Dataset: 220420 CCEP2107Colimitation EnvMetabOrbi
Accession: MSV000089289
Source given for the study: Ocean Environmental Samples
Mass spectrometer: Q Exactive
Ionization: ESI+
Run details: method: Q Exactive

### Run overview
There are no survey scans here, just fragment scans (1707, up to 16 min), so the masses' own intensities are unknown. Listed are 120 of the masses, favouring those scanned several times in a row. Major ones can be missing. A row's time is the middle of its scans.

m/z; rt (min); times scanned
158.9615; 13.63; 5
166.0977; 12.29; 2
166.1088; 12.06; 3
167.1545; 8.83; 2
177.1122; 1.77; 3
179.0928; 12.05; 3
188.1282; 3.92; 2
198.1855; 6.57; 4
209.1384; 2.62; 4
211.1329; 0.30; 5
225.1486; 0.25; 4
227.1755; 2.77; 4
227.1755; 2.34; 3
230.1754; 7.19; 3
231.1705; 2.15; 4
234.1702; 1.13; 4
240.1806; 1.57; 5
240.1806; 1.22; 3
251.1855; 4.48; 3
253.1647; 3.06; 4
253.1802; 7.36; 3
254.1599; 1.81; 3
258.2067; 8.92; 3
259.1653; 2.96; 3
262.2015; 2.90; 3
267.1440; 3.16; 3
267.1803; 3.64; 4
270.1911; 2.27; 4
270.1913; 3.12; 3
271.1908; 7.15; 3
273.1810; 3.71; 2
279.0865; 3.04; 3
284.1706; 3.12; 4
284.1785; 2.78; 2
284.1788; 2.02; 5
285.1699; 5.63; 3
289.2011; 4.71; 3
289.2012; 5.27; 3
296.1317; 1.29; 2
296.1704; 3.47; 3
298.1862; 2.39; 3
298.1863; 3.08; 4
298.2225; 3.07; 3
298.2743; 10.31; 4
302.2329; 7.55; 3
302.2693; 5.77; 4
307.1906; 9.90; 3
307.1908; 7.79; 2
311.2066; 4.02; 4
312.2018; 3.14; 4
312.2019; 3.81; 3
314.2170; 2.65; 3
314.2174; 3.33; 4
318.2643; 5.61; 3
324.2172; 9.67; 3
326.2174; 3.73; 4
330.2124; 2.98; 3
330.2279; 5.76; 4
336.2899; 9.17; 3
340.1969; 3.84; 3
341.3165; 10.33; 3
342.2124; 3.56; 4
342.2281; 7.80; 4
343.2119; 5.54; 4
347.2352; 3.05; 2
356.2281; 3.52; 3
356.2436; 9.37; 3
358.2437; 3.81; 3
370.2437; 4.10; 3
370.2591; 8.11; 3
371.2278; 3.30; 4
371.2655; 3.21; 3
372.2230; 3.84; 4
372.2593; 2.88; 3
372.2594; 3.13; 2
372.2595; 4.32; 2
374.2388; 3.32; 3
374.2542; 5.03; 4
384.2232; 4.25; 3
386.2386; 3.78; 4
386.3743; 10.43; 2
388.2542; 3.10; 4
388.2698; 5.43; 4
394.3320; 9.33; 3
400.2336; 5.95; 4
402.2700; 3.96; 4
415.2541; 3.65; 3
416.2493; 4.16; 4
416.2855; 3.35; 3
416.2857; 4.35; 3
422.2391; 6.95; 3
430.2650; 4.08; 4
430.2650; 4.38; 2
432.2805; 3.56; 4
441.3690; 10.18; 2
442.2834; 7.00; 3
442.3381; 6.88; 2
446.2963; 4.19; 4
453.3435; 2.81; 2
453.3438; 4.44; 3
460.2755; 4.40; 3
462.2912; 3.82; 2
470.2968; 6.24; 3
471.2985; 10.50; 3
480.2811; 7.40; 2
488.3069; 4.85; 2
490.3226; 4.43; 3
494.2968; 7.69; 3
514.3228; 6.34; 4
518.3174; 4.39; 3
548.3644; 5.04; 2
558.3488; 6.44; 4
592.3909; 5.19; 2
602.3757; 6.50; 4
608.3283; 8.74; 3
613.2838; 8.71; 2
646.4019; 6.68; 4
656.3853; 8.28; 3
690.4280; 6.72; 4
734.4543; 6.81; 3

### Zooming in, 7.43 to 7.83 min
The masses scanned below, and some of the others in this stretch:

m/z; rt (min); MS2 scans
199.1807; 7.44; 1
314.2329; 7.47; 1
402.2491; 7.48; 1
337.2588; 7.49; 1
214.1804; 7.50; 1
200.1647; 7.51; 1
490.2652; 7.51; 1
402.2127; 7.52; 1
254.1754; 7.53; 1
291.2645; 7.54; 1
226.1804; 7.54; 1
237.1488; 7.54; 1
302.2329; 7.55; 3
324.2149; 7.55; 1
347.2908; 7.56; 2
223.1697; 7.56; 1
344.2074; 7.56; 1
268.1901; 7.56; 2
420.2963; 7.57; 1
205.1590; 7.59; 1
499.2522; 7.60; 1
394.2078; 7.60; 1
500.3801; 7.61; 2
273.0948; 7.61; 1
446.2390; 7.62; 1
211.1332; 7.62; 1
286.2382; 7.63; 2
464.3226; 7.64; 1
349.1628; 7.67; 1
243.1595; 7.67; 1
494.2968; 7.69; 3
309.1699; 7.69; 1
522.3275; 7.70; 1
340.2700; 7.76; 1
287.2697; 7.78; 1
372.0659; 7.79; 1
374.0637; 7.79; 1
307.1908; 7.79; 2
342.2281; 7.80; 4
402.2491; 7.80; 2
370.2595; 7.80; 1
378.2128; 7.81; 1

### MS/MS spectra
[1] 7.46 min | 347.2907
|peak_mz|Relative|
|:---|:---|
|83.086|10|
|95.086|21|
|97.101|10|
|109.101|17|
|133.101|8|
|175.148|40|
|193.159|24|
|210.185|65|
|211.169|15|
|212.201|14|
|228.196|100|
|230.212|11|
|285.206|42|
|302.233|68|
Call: Precursor loses C2H7N to 302.233. Fragments with one fitting formula: 109.101 C8H13+, 97.101 C7H13+, 95.086 C7H11+, 83.086 C6H11+. Candidate ion formulas, none certain: C18H39N2O4+, score 0.20. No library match.

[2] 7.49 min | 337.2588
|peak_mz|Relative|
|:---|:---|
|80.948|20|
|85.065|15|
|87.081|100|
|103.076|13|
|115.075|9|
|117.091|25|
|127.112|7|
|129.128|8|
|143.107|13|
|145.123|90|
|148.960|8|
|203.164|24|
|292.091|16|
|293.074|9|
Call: Likely formula C17H36O6 ([M+H]+, ion C17H37O6+). Confidence 0.94. Likely class: Organooxygen compounds.
Possible structures for C17H36O6 [M+H]+ (probability):
- CCOCC(C)OCC(C)OCC(C)OCC(C)OCC(C)O (0.34)
- CCOC(C)COC(C)COC(C)COC(C)COC(C)CO (0.08)
- none of these (0.58)
Peak formulas, by exact mass:
- 203.164: C11H23O3+
- 145.123: C8H17O2+
- 143.107: C8H15O2+
- 129.128: C8H17O+
- 127.112: C8H15O+
- 117.091: C6H13O2+
- 115.075: C6H11O2+
- 103.076: C5H11O2+
- 87.081: C5H11O+
- 85.065: C5H9O+

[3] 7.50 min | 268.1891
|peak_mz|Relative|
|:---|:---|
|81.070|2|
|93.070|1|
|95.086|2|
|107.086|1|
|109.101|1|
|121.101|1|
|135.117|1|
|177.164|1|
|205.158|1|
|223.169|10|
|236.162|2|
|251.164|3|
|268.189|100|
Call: Precursor loses CH4O to 236.162. Fragments with one fitting formula: 135.117 C10H15+, 121.101 C9H13+, 109.101 C8H13+, 107.086 C8H11+, 95.086 C7H11+, 93.070 C7H9+, 81.070 C6H9+. Formula: undetermined. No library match.

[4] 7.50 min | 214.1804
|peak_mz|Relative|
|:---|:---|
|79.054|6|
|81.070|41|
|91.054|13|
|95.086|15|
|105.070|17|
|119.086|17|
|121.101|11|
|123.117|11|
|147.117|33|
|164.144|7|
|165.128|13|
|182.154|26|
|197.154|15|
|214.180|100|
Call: Ion formula C12H24NO2+; adduct and structure open. Confidence 1.00.
Peak formulas, by exact mass:
- 214.180: precursor
- 197.154: C12H21O2+
- 182.154: C11H20NO+
- 165.128: C11H17O+
- 164.144: C11H18N+
- 147.117: C11H15+
- 123.117: C9H15+
- 121.101: C9H13+
- 119.086: C9H11+
- 105.070: C8H9+
- 95.086: C7H11+
- 91.054: C7H7+
- 81.070: C6H9+
- 79.054: C6H7+

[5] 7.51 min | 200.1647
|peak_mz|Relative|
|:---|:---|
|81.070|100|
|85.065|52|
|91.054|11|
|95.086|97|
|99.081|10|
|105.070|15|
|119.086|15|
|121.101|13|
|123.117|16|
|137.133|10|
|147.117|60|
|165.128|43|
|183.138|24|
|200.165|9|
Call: Ion formula C11H22NO2+; adduct and structure open. Confidence 0.96.
Peak formulas, by exact mass:
- 200.165: precursor
- 183.138: C11H19O2+
- 165.128: C11H17O+
- 147.117: C11H15+
- 137.133: C10H17+
- 123.117: C9H15+
- 121.101: C9H13+
- 119.086: C9H11+
- 105.070: C8H9+
- 99.081: C6H11O+
- 95.086: C7H11+
- 91.054: C7H7+
- 85.065: C5H9O+
- 81.070: C6H9+

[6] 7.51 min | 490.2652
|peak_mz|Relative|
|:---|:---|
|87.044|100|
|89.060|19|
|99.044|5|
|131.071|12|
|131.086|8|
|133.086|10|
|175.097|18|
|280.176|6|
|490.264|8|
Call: Best ion formula, uncertain: C23H40NO10+. Confidence 0.68.
Peak formulas, by exact mass:
- 490.264: precursor
- 280.176: C12H26NO6+
- 175.097: C8H15O4+
- 131.086: C10H11+
- 131.071: C6H11O3+
- 99.044: C5H7O2+
- 89.060: C4H9O2+
- 87.044: C4H7O2+

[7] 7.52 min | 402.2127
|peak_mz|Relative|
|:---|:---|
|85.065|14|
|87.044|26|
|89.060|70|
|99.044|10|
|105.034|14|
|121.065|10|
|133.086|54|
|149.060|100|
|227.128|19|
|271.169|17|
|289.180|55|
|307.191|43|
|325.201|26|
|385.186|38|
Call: Best ion formula, uncertain: C19H32NO8+. Confidence 0.85.
Peak formulas, by exact mass:
- 385.186: C19H29O8+
- 325.201: C18H29O5+
- 307.191: C18H27O4+
- 289.180: C18H25O3+
- 271.169: C18H23O2+
- 227.128: C12H19O4+
- 149.060: C9H9O2+
- 121.065: C8H9O+
- 105.034: C7H5O+
- 99.044: C5H7O2+
- 89.060: C4H9O2+
- 87.044: C4H7O2+
- 85.065: C5H9O+

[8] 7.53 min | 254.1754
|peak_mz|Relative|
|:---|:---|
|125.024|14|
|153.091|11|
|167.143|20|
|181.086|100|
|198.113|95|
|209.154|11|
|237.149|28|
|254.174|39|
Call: Ion formula C14H24NO3+; adduct and structure open. Confidence 0.99.
Peak formulas, by exact mass:
- 254.174: precursor
- 237.149: C14H21O3+
- 209.154: C13H21O2+
- 198.113: C10H16NO3+
- 181.086: C10H13O3+
- 167.143: C11H19O+
- 153.091: C9H13O2+
- 125.024: C6H5O3+

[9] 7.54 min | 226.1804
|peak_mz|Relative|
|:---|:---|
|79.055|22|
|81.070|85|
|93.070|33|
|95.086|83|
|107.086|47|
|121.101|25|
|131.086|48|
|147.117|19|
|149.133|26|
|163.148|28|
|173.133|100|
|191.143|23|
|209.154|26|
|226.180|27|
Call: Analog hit: Brassylic acid | O=C(O)CCCCCCCCCCCC(=O)O | [M+H-H2O]+ | delta -0.9840 | +HN -O. Ion formula C13H24NO2+. Reads as O replaced by NH (such as acid to amide). The formula is firmer than the structure.
Peak formulas, by exact mass:
- 226.180: precursor
- 209.154: C13H21O2+
- 191.143: C13H19O+
- 173.133: C13H17+
- 163.148: C12H19+
- 149.133: C11H17+
- 147.117: C11H15+
- 131.086: C10H11+
- 121.101: C9H13+
- 107.086: C8H11+
- 95.086: C7H11+
- 93.070: C7H9+
- 81.070: C6H9+
- 79.055: C6H7+

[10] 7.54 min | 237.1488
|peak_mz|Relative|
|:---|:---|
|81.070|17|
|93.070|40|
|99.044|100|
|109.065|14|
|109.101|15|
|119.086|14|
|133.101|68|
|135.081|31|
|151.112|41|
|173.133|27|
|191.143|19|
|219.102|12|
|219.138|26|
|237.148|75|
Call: Ion formula C14H21O3+; adduct and structure open. Confidence 0.99.
Peak formulas, by exact mass:
- 237.148: precursor
- 219.138: C14H19O2+
- 191.143: C13H19O+
- 173.133: C13H17+
- 151.112: C10H15O+
- 135.081: C9H11O+
- 119.086: C9H11+
- 109.101: C8H13+
- 109.065: C7H9O+
- 99.044: C5H7O2+
- 93.070: C7H9+
- 81.070: C6H9+

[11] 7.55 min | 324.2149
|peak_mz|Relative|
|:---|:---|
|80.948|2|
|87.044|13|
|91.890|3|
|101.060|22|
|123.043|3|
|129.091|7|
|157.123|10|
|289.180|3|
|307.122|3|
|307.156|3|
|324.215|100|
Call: Ion formula C16H31NNaO4+; adduct and structure open. Another ion of the same compound would help confirm this. Confidence 0.95.
Peak formulas, by exact mass:
- 324.215: precursor
- 157.123: C9H17O2+
- 129.091: C7H13O2+
- 123.043: C7H7O2+
- 101.060: C5H9O2+
- 87.044: C4H7O2+

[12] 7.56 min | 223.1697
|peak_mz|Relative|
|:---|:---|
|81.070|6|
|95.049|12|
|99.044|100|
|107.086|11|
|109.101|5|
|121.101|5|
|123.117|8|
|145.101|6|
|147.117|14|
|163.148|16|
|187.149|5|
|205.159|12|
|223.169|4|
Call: Ion formula C14H23O2+; adduct and structure open. Confidence 1.00.
Peak formulas, by exact mass:
- 223.169: precursor
- 205.159: C14H21O+
- 187.149: C14H19+
- 163.148: C12H19+
- 147.117: C11H15+
- 145.101: C11H13+
- 123.117: C9H15+
- 121.101: C9H13+
- 109.101: C8H13+
- 107.086: C8H11+
- 99.044: C5H7O2+
- 95.049: C6H7O+
- 81.070: C6H9+

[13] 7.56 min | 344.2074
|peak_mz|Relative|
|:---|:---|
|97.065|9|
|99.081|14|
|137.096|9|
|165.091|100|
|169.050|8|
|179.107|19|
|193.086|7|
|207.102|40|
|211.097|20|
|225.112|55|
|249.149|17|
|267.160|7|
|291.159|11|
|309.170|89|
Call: Likely formula C17H26O6 ([M+NH4]+, ion C17H30NO6+). Confidence 0.98.
Peak formulas, by exact mass:
- 309.170: C17H25O5+
- 291.159: C17H23O4+
- 267.160: C15H23O4+
- 249.149: C15H21O3+
- 225.112: C12H17O4+
- 211.097: C11H15O4+
- 179.107: C11H15O2+
- 169.050: C8H9O4+
- 165.091: C10H13O2+
- 137.096: C9H13O+
- 99.081: C6H11O+
- 97.065: C6H9O+

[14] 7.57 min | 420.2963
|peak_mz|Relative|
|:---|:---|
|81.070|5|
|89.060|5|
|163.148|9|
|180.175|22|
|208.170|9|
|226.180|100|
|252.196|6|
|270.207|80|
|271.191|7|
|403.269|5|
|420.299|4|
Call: Likely formula C21H41NO7 ([M+H]+, ion C21H42NO7+). Confidence 0.97. Likely class: Fatty Acyls.
Possible structures for C21H41NO7 [M+H]+ (probability):
- NC(=O)CCCCCCCCCCCC(=O)OCCOCCOCCOCCO (in silico) (0.10)
- none of these (0.90)
Peak formulas, by exact mass:
- 420.299: precursor
- 403.269: C21H39O7+
- 271.191: C15H27O4+
- 270.207: C15H28NO3+
- 226.180: C13H24NO2+
- 208.170: C13H22NO+
- 180.175: C12H22N+
- 163.148: C12H19+
- 89.060: C4H9O2+
- 81.070: C6H9+

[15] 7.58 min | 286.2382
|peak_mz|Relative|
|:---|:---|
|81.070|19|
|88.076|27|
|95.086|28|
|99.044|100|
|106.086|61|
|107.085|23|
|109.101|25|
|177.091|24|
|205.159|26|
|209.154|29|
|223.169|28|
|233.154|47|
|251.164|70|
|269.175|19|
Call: Ion formula C16H32NO3+; adduct and structure open. Confidence 0.96.
Peak formulas, by exact mass:
- 223.169: C14H23O2+
- 209.154: C13H21O2+
- 205.159: C14H21O+
- 109.101: C8H13+
- 107.085: C8H11+
- 99.044: C5H7O2+
- 95.086: C7H11+
- 81.070: C6H9+

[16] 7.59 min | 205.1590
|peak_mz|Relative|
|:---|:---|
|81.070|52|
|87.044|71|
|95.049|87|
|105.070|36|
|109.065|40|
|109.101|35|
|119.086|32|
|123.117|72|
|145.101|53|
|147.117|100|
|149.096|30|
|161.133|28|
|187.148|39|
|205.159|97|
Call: Ion formula C14H21O+; adduct and structure open. Confidence 1.00.
Peak formulas, by exact mass:
- 205.159: precursor
- 187.148: C14H19+
- 161.133: C12H17+
- 149.096: C10H13O+
- 147.117: C11H15+
- 145.101: C11H13+
- 123.117: C9H15+
- 119.086: C9H11+
- 109.101: C8H13+
- 109.065: C7H9O+
- 105.070: C8H9+
- 95.049: C6H7O+
- 81.070: C6H9+

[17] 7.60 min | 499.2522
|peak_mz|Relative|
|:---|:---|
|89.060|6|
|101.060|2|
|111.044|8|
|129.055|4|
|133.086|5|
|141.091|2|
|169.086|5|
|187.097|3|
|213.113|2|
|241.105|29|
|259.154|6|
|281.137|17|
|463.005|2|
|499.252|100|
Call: Likely formula C23H40O10 ([M+Na]+, ion C23H40NaO10+). Another ion of the same compound would help confirm this. Confidence 0.92.
Peak formulas, by exact mass:
- 499.252: precursor
- 281.137: C13H22NaO5+
- 259.154: C13H23O5+
- 241.105: C10H18NaO5+
- 213.113: C11H17O4+
- 187.097: C9H15O4+
- 169.086: C9H13O3+
- 141.091: C8H13O2+
- 129.055: C6H9O3+
- 111.044: C6H7O2+
- 101.060: C5H9O2+
- 89.060: C4H9O2+

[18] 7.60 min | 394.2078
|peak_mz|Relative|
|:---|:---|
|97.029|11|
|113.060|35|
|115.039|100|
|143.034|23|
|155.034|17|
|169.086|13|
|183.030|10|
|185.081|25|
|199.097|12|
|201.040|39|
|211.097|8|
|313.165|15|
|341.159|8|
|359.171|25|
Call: Likely formula C17H28O9 ([M+NH4]+, ion C17H32NO9+). Confidence 0.98.
Peak formulas, by exact mass:
- 359.171: C17H27O8+
- 341.159: C17H25O7+
- 313.165: C16H25O6+
- 211.097: C11H15O4+
- 201.040: C8H9O6+
- 199.097: C10H15O4+
- 185.081: C9H13O4+
- 183.030: C8H7O5+
- 169.086: C9H13O3+
- 155.034: C7H7O4+
- 143.034: C6H7O4+
- 115.039: C5H7O3+
- 113.060: C6H9O2+
- 97.029: C5H5O2+

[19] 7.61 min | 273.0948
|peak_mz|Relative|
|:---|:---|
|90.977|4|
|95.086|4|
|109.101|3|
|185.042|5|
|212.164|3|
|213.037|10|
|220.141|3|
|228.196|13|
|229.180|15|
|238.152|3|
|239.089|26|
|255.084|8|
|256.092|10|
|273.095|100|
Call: Best ion formula, uncertain: C10H18NaO7+.

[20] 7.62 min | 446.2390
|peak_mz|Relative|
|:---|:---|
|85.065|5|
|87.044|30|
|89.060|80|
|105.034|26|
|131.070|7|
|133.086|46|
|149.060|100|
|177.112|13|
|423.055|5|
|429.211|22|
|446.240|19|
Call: Best ion formula, uncertain: C21H36NO9+. Confidence 0.52.
Peak formulas, by exact mass:
- 446.240: precursor
- 177.112: C8H17O4+
- 149.060: C9H9O2+
- 131.070: C6H11O3+
- 105.034: C7H5O+
- 89.060: C4H9O2+
- 87.044: C4H7O2+
- 85.065: C5H9O+

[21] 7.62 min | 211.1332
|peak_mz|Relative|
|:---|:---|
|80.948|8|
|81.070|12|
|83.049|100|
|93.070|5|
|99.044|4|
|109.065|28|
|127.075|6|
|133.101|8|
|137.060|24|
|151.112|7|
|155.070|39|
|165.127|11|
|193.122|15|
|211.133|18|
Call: Ion formula C12H19O3+; adduct and structure open. Confidence 1.00.
Peak formulas, by exact mass:
- 211.133: precursor
- 193.122: C12H17O2+
- 165.127: C11H17O+
- 155.070: C8H11O3+
- 151.112: C10H15O+
- 137.060: C8H9O2+
- 127.075: C7H11O2+
- 109.065: C7H9O+
- 99.044: C5H7O2+
- 93.070: C7H9+
- 83.049: C5H7O+
- 81.070: C6H9+

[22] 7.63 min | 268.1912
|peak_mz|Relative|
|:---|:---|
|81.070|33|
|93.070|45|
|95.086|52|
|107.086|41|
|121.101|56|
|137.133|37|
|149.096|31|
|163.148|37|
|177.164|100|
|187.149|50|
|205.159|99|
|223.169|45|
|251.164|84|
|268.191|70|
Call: Likely formula C15H22O3 ([M+NH4]+, ion C15H26NO3+). Confidence 0.92.
Peak formulas, by exact mass:
- 268.191: precursor
- 251.164: C15H23O3+
- 223.169: C14H23O2+
- 205.159: C14H21O+
- 187.149: C14H19+
- 177.164: C13H21+
- 163.148: C12H19+
- 149.096: C10H13O+
- 137.133: C10H17+
- 121.101: C9H13+
- 107.086: C8H11+
- 95.086: C7H11+
- 93.070: C7H9+
- 81.070: C6H9+

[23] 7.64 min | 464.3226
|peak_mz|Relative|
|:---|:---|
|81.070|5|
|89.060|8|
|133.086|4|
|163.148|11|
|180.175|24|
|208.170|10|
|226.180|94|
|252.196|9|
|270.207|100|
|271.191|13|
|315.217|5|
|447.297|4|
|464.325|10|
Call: Candidate ion formulas, none certain: C23H46NO8+, score 0.88. Top candidate: [M+NH4]+ of C23H42O8. Under C23H46NO8+: peaks explained: 447.297 C23H43O8+, 315.217 C17H31O5+, 271.191 C15H27O4+, 270.207 C15H28NO3+, 252.196 C15H26NO2+, 226.180 C13H24NO2+, 208.170 C13H22NO+, 180.175 C12H22N+, 163.148 C12H19+, 89.060 C4H9O2+, 81.070 C6H9+. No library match.

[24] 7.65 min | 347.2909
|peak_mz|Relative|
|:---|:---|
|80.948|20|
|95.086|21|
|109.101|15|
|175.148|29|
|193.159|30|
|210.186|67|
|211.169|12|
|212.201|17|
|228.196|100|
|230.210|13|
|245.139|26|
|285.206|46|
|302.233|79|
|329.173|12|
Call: Precursor loses C2H7N to 302.233. Fragments with one fitting formula: 109.101 C8H13+, 95.086 C7H11+. Candidate ion formulas, none certain: C18H39N2O4+, score 0.11. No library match.

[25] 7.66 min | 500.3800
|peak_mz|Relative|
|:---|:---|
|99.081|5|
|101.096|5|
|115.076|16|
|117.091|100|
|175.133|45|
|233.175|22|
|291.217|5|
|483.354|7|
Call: Likely PPG (8), CC(O)COC(C)COC(C)COC(C)COC(C)COC(C)COC(C)COC(C)CO (C24H50O9, [M+NH4]+). Confidence 0.77. Likely class: Organooxygen compounds.
Possible structures for C24H50O9 [M+NH4]+ (probability):
- PPG (8), CC(O)COC(C)COC(C)COC(C)COC(C)COC(C)COC(C)COC(C)CO (0.77)
- OCCCOCCCOCCCOCCCOCCCOCCCOCCCOCCCO (0.05)
- CC(O)COC(C)COC(C)COC(C)COCC(C)OCC(C)OCC(C)OCC(C)O (0.04)
- none of these (0.14)
Peak formulas, by exact mass:
- 483.354: C24H51O9+
- 233.175: C12H25O4+
- 175.133: C9H19O3+
- 117.091: C6H13O2+
- 115.076: C6H11O2+
- 101.096: C6H13O+
- 99.081: C6H11O+

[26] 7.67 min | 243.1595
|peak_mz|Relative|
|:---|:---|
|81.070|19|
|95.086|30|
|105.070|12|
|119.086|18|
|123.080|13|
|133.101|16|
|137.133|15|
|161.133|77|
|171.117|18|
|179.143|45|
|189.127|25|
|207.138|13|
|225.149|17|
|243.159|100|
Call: Tentatively the lipid FA 13:2;O2 (C13H22O4, [M+H]+). Confidence 0.51.
Peak formulas, by exact mass:
- 243.159: precursor
- 225.149: C13H21O3+
- 207.138: C13H19O2+
- 189.127: C13H17O+
- 179.143: C12H19O+
- 171.117: C13H15+
- 161.133: C12H17+
- 137.133: C10H17+
- 123.080: C8H11O+
- 119.086: C9H11+
- 105.070: C8H9+
- 95.086: C7H11+
- 81.070: C6H9+

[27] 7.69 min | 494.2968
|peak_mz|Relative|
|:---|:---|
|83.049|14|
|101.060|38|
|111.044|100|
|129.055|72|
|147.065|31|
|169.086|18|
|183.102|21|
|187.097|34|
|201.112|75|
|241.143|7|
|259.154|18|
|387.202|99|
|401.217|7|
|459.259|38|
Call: Likely formula C23H40O10 ([M+NH4]+, ion C23H44NO10+). Confidence 0.96.
Peak formulas, by exact mass:
- 459.259: C23H39O9+
- 401.217: C20H33O8+
- 259.154: C13H23O5+
- 241.143: C13H21O4+
- 201.112: C10H17O4+
- 187.097: C9H15O4+
- 183.102: C10H15O3+
- 169.086: C9H13O3+
- 147.065: C6H11O4+
- 129.055: C6H9O3+
- 111.044: C6H7O2+
- 101.060: C5H9O2+
- 83.049: C5H7O+

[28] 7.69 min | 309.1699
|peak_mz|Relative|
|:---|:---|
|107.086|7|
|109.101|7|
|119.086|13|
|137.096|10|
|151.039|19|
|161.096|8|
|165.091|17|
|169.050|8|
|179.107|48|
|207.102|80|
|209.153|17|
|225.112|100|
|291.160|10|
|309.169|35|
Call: Ion formula C17H25O5+; adduct and structure open. Confidence 0.99.
Peak formulas, by exact mass:
- 309.169: precursor
- 291.160: C17H23O4+
- 225.112: C12H17O4+
- 207.102: C12H15O3+
- 179.107: C11H15O2+
- 169.050: C8H9O4+
- 165.091: C10H13O2+
- 161.096: C11H13O+
- 151.039: C8H7O3+
- 137.096: C9H13O+
- 119.086: C9H11+
- 109.101: C8H13+
- 107.086: C8H11+

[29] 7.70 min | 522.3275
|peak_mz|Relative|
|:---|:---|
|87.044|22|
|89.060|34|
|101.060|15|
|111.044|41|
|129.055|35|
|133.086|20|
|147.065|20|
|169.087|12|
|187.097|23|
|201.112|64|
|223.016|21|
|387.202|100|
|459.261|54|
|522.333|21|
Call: Best ion formula, uncertain: C25H48NO10+. This spectrum alone may not be enough to confirm it. Confidence 0.56.
Possible structures for C25H44O10 [M+NH4]+ (probability):
- OCCOCCOCCOCCOCCOCCOCCOCCOCCOCc1ccccc1 (0.39)
- none of these (0.61)
Peak formulas, by exact mass:
- 522.333: precursor
- 459.261: C23H39O9+
- 201.112: C10H17O4+
- 187.097: C9H15O4+
- 169.087: C9H13O3+
- 147.065: C6H11O4+
- 129.055: C6H9O3+
- 111.044: C6H7O2+
- 101.060: C5H9O2+
- 89.060: C4H9O2+
- 87.044: C4H7O2+

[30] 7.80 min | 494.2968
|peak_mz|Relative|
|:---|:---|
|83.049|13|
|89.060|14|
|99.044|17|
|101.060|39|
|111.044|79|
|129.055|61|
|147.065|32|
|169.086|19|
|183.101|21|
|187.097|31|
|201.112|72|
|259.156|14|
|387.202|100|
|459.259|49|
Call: Likely formula C23H40O10 ([M+NH4]+, ion C23H44NO10+). Confidence 0.94.
Peak formulas, by exact mass:
- 459.259: C23H39O9+
- 201.112: C10H17O4+
- 187.097: C9H15O4+
- 183.101: C10H15O3+
- 169.086: C9H13O3+
- 147.065: C6H11O4+
- 129.055: C6H9O3+
- 111.044: C6H7O2+
- 101.060: C5H9O2+
- 99.044: C5H7O2+
- 89.060: C4H9O2+
- 83.049: C5H7O+

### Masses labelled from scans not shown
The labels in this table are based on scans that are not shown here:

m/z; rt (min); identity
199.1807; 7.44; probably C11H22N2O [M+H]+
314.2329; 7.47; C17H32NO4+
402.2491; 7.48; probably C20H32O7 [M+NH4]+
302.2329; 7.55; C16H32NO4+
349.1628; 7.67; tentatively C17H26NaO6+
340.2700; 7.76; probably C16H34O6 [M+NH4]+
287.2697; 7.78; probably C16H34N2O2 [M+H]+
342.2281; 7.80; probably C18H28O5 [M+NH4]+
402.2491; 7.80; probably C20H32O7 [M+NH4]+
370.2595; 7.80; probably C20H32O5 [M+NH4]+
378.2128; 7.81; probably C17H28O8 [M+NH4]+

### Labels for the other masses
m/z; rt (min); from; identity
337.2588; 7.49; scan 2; probably C17H36O6 [M+H]+
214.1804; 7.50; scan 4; C12H24NO2+
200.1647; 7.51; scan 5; C11H22NO2+
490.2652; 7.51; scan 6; tentatively C23H40NO10+
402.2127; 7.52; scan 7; tentatively C19H32NO8+
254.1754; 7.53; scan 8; C14H24NO3+
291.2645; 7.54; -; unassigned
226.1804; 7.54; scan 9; C13H24NO2+
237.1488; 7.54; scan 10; C14H21O3+
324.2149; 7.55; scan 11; probably C16H31NNaO4+
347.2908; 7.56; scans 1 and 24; unassigned
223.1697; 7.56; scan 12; C14H23O2+
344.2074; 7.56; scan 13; probably C17H26O6 [M+NH4]+
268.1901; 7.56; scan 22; probably C15H22O3 [M+NH4]+
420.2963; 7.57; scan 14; probably C21H41NO7 [M+H]+
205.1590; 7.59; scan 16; C14H21O+
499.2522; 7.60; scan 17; probably C23H40O10 [M+Na]+
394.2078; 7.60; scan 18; probably C17H28O9 [M+NH4]+
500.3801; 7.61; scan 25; likely PPG (8), C24H50O9 [M+NH4]+, usually a lab contaminant
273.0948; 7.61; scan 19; tentatively C10H18NaO7+
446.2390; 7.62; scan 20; tentatively C21H36NO9+
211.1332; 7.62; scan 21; C12H19O3+
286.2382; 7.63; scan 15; C16H32NO3+
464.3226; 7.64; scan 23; unassigned
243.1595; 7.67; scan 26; tentatively FA 13:2;O2, C13H22O4 [M+H]+
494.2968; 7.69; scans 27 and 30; probably C23H40O10 [M+NH4]+
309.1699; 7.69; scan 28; C17H25O5+
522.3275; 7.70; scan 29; tentatively C25H48NO10+
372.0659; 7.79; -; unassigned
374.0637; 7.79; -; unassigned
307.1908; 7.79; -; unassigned